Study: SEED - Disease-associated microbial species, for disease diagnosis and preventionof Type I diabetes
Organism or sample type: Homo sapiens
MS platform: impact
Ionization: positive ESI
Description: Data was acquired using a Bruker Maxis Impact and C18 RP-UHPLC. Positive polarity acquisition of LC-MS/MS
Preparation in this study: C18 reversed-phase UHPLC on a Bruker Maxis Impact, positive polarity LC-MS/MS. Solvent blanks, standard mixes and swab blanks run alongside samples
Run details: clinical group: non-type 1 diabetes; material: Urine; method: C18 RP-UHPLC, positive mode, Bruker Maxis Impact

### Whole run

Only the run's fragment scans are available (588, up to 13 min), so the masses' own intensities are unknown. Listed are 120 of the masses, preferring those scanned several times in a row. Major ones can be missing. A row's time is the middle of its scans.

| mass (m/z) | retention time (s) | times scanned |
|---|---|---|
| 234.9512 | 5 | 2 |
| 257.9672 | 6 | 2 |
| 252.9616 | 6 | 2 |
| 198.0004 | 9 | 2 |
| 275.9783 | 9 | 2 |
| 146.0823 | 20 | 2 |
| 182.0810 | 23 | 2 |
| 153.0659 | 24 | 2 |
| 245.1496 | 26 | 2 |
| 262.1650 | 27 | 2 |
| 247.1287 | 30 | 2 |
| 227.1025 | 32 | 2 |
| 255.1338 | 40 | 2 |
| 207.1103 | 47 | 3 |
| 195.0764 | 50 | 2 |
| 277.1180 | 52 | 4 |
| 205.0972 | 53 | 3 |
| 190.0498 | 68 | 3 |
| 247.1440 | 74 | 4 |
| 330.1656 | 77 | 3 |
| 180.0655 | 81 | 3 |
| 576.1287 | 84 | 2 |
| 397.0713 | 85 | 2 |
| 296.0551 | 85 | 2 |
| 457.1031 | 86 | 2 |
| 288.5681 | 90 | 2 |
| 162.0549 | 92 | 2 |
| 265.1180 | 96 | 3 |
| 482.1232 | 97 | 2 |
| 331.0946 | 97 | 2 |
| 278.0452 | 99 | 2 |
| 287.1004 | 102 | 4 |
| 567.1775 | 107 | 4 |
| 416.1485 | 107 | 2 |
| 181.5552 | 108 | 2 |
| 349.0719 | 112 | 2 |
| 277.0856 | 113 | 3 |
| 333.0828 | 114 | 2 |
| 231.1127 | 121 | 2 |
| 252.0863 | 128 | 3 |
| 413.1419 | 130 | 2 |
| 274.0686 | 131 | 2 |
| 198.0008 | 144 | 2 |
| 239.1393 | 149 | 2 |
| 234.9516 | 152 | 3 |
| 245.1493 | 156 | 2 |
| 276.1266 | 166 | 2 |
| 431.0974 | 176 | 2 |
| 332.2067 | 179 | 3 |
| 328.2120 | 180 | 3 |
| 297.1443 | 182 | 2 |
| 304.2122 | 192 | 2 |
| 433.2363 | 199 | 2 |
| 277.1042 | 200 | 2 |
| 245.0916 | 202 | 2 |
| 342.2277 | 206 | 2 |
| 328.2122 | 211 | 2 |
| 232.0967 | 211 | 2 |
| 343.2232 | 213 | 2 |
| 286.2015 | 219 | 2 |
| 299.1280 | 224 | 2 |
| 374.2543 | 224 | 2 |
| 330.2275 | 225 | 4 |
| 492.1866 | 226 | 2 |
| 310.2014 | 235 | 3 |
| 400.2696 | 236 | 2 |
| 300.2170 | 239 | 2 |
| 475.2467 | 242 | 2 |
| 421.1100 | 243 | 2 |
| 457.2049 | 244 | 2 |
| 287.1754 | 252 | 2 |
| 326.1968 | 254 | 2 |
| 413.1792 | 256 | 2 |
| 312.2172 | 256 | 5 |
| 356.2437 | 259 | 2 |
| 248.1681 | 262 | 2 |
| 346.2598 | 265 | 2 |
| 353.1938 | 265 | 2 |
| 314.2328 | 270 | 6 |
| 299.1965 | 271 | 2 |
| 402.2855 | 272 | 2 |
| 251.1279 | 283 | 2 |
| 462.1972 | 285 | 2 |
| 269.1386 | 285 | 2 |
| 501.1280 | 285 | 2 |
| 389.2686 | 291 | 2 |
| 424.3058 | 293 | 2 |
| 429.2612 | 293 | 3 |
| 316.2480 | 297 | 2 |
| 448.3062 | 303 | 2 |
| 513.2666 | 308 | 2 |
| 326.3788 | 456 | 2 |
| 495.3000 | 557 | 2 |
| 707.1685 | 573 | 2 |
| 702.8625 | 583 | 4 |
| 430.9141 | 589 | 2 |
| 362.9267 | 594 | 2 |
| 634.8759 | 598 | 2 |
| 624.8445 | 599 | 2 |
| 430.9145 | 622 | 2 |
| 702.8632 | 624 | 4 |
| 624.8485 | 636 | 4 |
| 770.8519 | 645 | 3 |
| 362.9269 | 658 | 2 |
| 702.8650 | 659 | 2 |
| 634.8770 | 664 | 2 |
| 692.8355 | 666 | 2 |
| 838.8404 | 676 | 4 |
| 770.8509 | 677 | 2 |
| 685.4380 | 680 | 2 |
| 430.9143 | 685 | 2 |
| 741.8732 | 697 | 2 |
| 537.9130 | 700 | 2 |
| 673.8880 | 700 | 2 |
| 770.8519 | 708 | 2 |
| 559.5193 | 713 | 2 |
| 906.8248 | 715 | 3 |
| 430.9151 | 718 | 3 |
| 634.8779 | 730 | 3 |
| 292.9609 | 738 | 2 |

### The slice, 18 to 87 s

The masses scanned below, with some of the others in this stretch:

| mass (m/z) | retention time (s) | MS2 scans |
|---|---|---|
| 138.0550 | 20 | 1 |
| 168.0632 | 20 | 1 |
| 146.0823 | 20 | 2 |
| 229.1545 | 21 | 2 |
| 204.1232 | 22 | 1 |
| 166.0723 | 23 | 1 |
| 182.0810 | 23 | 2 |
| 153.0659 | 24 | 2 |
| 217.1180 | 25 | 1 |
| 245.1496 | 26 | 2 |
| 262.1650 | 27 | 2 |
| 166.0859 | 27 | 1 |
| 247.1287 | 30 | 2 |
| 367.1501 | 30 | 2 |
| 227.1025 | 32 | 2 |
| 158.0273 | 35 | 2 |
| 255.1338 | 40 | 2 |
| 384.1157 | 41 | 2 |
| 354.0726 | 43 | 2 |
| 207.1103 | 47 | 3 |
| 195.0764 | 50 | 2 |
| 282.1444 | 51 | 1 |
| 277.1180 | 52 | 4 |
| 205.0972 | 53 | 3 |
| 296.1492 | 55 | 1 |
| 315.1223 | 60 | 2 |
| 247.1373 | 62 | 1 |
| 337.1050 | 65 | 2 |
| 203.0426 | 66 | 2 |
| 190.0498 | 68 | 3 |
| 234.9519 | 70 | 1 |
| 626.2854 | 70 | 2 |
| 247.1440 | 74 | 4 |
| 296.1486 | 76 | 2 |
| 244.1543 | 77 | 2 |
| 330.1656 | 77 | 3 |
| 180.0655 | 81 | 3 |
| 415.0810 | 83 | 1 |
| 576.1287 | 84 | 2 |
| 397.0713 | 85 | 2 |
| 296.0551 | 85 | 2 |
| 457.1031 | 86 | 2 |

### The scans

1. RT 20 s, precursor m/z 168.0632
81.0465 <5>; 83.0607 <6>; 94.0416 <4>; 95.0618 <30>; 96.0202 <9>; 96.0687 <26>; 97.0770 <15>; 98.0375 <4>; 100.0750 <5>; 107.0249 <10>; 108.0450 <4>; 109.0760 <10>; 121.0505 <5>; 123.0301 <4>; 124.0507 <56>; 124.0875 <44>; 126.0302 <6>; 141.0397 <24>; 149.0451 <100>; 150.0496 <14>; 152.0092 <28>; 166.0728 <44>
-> By mass alone: 124.0507 C5H6N3O+. No formula scored well. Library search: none.

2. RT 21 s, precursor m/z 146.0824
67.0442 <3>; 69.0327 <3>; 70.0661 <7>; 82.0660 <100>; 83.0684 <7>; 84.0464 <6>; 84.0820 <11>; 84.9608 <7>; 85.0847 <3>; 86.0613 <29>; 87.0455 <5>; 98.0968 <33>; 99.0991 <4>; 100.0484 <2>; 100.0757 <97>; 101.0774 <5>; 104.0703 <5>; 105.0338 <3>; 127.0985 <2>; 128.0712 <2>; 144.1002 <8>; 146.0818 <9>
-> Mass differences fit C2H4O2 to 86.0613, CH2O2 + H2O to 82.0660. By mass alone: 100.0757 C5H10NO+, 98.0968 C6H12N+. No formula scored well. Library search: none.

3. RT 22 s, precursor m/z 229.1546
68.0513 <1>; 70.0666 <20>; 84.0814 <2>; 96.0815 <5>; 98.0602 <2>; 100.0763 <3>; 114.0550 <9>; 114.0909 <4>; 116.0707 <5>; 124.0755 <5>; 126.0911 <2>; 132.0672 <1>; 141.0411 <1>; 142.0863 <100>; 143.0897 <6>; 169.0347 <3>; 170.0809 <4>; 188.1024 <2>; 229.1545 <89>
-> [M]+ of C11H21N2O3; best candidate, uncertain: Tmap, CC(C(=O)N1CCCC1C(=O)[O-])[N+](C)(C)C. Estimated probability 0.65.
Structure candidates, most likely first:
  Tmap, CC(C(=O)N1CCCC1C(=O)[O-])[N+](C)(C)C as [M]+: 0.65
  C[N+](C)(C)CCC(=O)N1CCCC1C(=O)O as [M]+ (in silico): 0.03
  none of these: 0.32
Peaks:
  96.0815: C6H10N+
  114.0550: C5H8NO2+
  116.0707: C5H10NO2+
  124.0755: C7H10NO+
  142.0863: C7H12NO2+ (loss of C4H9NO)
  229.1545: C11H21N2O3+ (precursor)

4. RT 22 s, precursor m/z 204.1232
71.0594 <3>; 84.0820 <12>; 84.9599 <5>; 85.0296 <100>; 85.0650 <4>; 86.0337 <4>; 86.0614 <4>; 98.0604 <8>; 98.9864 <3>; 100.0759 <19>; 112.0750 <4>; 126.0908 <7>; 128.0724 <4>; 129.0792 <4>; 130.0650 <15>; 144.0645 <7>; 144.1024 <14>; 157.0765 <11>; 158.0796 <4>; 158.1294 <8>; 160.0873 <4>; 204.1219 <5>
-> Ion formula C9H18NO4+; adduct and structure open. This scan alone may not settle the call.

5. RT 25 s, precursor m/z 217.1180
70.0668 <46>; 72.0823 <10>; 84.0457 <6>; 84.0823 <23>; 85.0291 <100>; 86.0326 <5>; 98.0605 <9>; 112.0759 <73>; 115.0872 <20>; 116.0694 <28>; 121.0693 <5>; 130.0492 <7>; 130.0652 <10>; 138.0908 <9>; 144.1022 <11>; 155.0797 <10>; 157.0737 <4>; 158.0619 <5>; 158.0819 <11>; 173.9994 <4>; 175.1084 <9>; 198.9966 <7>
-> [M+H]+ of C9H16N2O4; best candidate, uncertain: 2,5-Bis(acetylamino)pentanoic acid, CC(=O)NCCCC(NC(C)=O)C(=O)O. Estimated probability 0.56. Class: Carboxylic acids and derivatives.
Structure candidates for C9H16N2O4 [M+H]+, most likely first:
  2,5-Bis(acetylamino)pentanoic acid, CC(=O)NCCCC(NC(C)=O)C(=O)O: 0.56
  none of these: 0.44
Peaks:
  85.0291: C4H5O2+
  98.0605: C5H8NO+
  112.0759: C6H10NO+
  115.0872: C5H11N2O+
  130.0492: C5H8NO3+ (loss of C4H9NO)
  138.0908: C8H12NO+ (loss of CH5NO3)
  144.1022: C7H14NO2+ (loss of C2H3NO2)
  158.0819: C7H12NO3+ (loss of C2H5NO)
  175.1084: C7H15N2O3+ (loss of C2H2O)

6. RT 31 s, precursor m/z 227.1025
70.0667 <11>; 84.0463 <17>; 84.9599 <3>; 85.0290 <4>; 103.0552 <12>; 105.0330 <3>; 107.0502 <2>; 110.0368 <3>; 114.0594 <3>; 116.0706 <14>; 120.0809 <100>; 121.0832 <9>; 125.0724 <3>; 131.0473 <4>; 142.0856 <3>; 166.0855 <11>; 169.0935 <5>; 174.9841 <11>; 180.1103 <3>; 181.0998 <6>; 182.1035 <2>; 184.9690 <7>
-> Ion C10H15N2O4+, likely [M+H]+ of C10H14N2O4; structure open. Estimated probability 0.89. Class: Carboxylic acids and derivatives. This scan alone may not settle the call.
Peaks:
  85.0290: C4H5O2+
  103.0552: C8H7+
  116.0706: C5H10NO2+
  120.0809: C8H10N+
  166.0855: C9H12NO2+ (loss of CH3NO2)

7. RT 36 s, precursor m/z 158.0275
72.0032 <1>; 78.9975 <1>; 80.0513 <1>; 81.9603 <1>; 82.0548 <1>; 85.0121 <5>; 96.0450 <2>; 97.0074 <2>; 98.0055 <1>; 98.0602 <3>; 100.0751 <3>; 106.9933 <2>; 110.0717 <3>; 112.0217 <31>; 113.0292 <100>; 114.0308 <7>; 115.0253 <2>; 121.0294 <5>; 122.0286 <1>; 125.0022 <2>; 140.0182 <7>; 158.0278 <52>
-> Mass differences fit CH2O2 to 112.0217. Ranked ion formulas (unconfirmed): C6H8NO2S+ 0.62. Top candidate: [M+H]+ of C6H7NO2S. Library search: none.

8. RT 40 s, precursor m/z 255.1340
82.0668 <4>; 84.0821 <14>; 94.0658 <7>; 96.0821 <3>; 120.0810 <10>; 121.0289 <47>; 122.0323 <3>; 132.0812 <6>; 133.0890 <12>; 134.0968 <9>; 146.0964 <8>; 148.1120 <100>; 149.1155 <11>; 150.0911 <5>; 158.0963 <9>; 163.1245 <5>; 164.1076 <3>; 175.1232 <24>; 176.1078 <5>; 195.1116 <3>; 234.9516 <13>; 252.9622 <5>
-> Ion C12H19N2O4+, likely [M+H]+ of C12H18N2O4; structure open. Estimated probability 0.76.
Structure candidates for C12H18N2O4 [M+H]+, most likely first:
  pyrraline, NC(CCCCn1c(C=O)ccc1CO)C(=O)O: 0.10
  none of these: 0.90
Peaks:
  94.0658: C6H8N+
  120.0810: C8H10N+
  121.0289: C7H5O2+
  132.0812: C9H10N+
  133.0890: C9H11N+•
  134.0968: C9H12N+
  146.0964: C10H12N+
  148.1120: C10H14N+
  150.0911: C9H12NO+
  158.0963: C11H12N+
  175.1232: C11H15N2+ (loss of CH4O4)
  176.1078: C11H14NO+ (loss of CH5NO3)

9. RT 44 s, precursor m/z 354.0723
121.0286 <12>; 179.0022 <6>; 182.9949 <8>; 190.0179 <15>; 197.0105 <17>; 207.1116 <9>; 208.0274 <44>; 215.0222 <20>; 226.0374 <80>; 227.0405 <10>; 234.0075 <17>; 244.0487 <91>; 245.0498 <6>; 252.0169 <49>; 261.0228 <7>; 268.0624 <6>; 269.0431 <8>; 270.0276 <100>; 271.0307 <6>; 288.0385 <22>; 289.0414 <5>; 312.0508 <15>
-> No formula scored well. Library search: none.

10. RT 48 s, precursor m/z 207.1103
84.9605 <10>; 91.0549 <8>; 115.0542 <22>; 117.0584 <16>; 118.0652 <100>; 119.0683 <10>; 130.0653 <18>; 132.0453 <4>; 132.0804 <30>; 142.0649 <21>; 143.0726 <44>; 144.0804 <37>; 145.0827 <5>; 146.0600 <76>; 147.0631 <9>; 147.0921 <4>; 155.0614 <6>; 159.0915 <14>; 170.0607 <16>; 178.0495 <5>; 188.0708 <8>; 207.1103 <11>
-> Ion formula C9H16N2NaO2+; adduct and structure open. This ion alone may not settle the call. Much of the strong signal is not assigned to this ion.

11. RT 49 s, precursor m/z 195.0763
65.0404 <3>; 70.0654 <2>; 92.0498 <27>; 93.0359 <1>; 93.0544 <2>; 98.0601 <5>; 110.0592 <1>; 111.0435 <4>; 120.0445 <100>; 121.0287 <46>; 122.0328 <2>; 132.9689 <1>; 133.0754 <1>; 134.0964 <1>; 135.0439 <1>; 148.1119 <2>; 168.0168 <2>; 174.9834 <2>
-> [M+H]+ of C9H10N2O3; best candidate, uncertain: 4-Aminohippuric acid, Nc1ccc(C(=O)NCC(=O)O)cc1. Estimated probability 0.57.
Structure candidates for C9H10N2O3 [M+H]+, most likely first:
  4-Aminohippuric acid, Nc1ccc(C(=O)NCC(=O)O)cc1: 0.57
  none of these: 0.43
Peaks:
  92.0498: C6H6N+
  98.0601: C5H8NO+ (loss of C4H3NO2)
  111.0435: C6H7O2+ (loss of C3H4N2O)
  120.0445: C7H6NO+ (loss of C2H5NO2)
  121.0287: C7H5O2+ (loss of C2H6N2O)

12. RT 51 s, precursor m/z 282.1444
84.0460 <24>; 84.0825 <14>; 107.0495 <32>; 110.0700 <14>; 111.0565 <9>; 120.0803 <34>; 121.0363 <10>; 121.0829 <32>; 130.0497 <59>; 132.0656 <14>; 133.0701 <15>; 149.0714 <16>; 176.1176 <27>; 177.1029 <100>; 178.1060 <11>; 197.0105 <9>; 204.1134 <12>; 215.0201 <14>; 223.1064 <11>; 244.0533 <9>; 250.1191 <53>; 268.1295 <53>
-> Ion C13H20N3O4+, likely [M+H]+ of C13H19N3O4; structure open. Estimated probability 0.72.
Peaks:
  107.0495: C7H7O+
  120.0803: C8H10N+
  130.0497: C5H8NO3+
  132.0656: C5H10NO3+
  149.0714: C8H9N2O+
  176.1176: C10H14N3+
  177.1029: C10H13N2O+
  204.1134: C11H14N3O+ (loss of C2H6O3)
  250.1191: C12H16N3O3+ (loss of CH4O)
  268.1295: C12H18N3O4+ (loss of CH2)

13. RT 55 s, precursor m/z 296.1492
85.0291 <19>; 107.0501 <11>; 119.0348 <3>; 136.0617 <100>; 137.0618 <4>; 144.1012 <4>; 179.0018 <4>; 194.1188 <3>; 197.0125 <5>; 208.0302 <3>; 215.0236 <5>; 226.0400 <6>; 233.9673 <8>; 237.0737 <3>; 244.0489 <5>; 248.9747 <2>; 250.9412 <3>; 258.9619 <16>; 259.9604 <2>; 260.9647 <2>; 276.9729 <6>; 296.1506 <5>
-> Ion formula probably C15H22NO5+. This scan alone may not settle the call.

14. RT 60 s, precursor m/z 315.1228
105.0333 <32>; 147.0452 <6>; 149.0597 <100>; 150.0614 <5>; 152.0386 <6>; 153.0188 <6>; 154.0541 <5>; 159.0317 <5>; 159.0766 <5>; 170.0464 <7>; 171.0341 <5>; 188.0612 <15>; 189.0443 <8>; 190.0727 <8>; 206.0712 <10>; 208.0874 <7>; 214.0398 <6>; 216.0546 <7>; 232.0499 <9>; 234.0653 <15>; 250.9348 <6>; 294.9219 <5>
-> [M+H]+ of C18H18O5; probably Diethylene glycol dibenzoate, O=C(OCCOCCOC(=O)c1ccccc1)c1ccccc1 or a near isomer. Estimated probability 0.74.
Structure candidates for C18H18O5 [M+H]+, most likely first:
  Diethylene glycol dibenzoate, O=C(OCCOCCOC(=O)c1ccccc1)c1ccccc1: 0.45
  none of these: 0.55
Peaks:
  105.0333: C7H5O+
  147.0452: C9H7O2+
  149.0597: C9H9O2+
  153.0188: C7H5O4+

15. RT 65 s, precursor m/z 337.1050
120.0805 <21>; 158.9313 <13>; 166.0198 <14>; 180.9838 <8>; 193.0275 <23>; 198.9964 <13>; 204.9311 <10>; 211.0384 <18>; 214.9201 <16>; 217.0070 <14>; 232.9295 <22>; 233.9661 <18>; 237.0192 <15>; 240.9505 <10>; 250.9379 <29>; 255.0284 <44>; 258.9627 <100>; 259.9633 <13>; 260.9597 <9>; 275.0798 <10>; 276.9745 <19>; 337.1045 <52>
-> By mass alone: 120.0805 C8H10N+. Possible markers: 120.0805 (phenylalanine immonium). No formula scored well. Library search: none.

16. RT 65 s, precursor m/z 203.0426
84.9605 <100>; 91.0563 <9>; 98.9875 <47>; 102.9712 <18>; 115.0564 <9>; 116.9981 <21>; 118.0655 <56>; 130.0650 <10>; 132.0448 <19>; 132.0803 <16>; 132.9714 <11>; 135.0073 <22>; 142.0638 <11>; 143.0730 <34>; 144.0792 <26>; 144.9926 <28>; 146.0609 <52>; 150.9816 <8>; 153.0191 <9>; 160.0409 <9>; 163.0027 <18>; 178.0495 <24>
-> Likely calcium adduct ion: CaC2H12N4O3Na+. Estimated probability 0.57.

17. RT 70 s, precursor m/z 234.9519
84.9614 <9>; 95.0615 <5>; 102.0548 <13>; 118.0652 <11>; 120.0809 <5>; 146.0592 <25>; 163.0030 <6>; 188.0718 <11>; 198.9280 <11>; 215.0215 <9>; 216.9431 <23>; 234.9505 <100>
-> No formula scored well. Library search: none.

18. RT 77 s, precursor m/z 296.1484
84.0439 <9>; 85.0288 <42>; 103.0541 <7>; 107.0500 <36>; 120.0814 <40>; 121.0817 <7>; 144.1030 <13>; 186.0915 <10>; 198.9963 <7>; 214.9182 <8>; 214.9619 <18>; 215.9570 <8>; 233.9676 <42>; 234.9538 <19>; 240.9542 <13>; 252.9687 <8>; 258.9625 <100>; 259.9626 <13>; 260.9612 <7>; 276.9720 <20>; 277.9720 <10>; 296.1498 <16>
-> By mass alone: 120.0814 C8H10N+, 103.0541 C8H7+, 85.0288 C4H5O2+, 84.0439 C4H6NO+. Possible markers: 120.0814 (phenylalanine immonium). No formula scored well. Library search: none.

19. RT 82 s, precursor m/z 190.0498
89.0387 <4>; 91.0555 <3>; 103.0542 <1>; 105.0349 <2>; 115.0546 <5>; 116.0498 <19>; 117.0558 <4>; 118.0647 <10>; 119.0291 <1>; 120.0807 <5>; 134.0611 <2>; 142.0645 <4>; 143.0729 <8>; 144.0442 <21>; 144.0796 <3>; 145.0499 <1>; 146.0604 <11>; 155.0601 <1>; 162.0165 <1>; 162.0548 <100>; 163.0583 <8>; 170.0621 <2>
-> [M+H]+ of C10H7NO3, probably Kynurenic acid, O=C(O)c1cc(=O)c2ccccc2[nH]1. Estimated probability 0.77.
Structure candidates for C10H7NO3 [M+H]+, most likely first:
  Kynurenic acid, O=C(O)c1cc(=O)c2ccccc2[nH]1: 0.77
  8-hydroxy-2-quinolinecarboxylic acid, O=C(O)c1ccc2cccc(O)c2n1: 0.05
  none of these: 0.18
Peaks:
  89.0387: C7H5+
  115.0546: C9H7+ (loss of CHNO3)
  116.0498: C8H6N+ (loss of C2H2O3)
  118.0647: C8H8N+ (loss of C2O3)
  144.0442: C9H6NO+ (loss of CH2O2)
  146.0604: C9H8NO+ (loss of CO2)
  162.0548: C9H8NO2+ (loss of CO)

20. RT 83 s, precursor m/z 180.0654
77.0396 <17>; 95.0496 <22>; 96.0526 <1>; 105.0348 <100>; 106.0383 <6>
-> Ion formula C9H10NO3+; adduct and structure open. This scan alone may not settle the call.

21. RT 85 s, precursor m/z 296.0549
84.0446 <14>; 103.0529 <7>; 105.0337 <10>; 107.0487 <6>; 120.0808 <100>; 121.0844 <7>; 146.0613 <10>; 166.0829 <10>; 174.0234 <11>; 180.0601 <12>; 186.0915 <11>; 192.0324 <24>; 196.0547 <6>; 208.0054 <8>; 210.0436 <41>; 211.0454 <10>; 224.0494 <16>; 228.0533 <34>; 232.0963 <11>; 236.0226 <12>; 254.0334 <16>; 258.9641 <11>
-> Likely calcium adduct ion: CaC10H14N3O5+. Estimated probability 0.51.

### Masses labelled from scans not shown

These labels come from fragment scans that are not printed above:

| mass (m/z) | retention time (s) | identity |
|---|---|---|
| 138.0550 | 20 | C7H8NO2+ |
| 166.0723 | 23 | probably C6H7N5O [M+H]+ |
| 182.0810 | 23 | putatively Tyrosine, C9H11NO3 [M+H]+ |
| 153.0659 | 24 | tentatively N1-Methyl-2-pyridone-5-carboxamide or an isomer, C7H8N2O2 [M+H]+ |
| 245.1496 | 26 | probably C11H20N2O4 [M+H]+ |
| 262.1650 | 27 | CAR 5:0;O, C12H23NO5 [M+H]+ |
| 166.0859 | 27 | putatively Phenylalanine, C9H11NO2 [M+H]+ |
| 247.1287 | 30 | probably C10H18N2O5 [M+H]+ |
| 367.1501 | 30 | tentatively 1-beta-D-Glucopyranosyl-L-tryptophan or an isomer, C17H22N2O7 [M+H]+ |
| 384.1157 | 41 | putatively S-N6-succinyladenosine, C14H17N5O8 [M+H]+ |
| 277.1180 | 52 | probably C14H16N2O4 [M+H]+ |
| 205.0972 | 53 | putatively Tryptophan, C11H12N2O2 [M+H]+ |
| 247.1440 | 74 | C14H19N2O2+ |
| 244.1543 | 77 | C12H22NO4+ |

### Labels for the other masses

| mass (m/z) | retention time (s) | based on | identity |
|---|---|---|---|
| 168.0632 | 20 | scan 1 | not assigned |
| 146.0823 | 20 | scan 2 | not assigned |
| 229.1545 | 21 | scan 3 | tentatively Tmap, C11H21N2O3 [M]+ |
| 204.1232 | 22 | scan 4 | probably C9H18NO4+ |
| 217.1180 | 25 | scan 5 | tentatively 2,5-Bis(acetylamino)pentanoic acid, C9H16N2O4 [M+H]+ |
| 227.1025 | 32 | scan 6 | probably C10H14N2O4 [M+H]+ |
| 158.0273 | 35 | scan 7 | not assigned |
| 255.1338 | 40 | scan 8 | probably C12H18N2O4 [M+H]+ |
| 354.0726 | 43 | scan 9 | not assigned |
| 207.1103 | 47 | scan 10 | probably C9H16N2NaO2+ (the spectrum may be mixed) |
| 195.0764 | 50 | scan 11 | tentatively 4-Aminohippuric acid, C9H10N2O3 [M+H]+ |
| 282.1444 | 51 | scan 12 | probably C13H19N3O4 [M+H]+ |
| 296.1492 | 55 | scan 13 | tentatively C15H22NO5+ |
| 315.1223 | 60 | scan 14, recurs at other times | likely Diethylene glycol dibenzoate or an isomer, C18H18O5 [M+H]+, usually a lab contaminant (perhaps background, or a peak's tail) |
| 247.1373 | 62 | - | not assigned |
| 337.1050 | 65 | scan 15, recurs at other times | not assigned (perhaps background, or a peak's tail) |
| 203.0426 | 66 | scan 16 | probably a calcium adduct ion |
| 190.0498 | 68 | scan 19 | likely Kynurenic acid, C10H7NO3 [M+H]+ |
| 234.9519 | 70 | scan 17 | not assigned |
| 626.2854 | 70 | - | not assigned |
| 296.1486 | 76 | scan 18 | not assigned |
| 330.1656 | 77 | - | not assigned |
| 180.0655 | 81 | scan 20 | probably C9H10NO3+ |
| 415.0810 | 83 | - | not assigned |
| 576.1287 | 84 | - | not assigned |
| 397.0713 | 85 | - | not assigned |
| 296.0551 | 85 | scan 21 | probably a calcium adduct ion |
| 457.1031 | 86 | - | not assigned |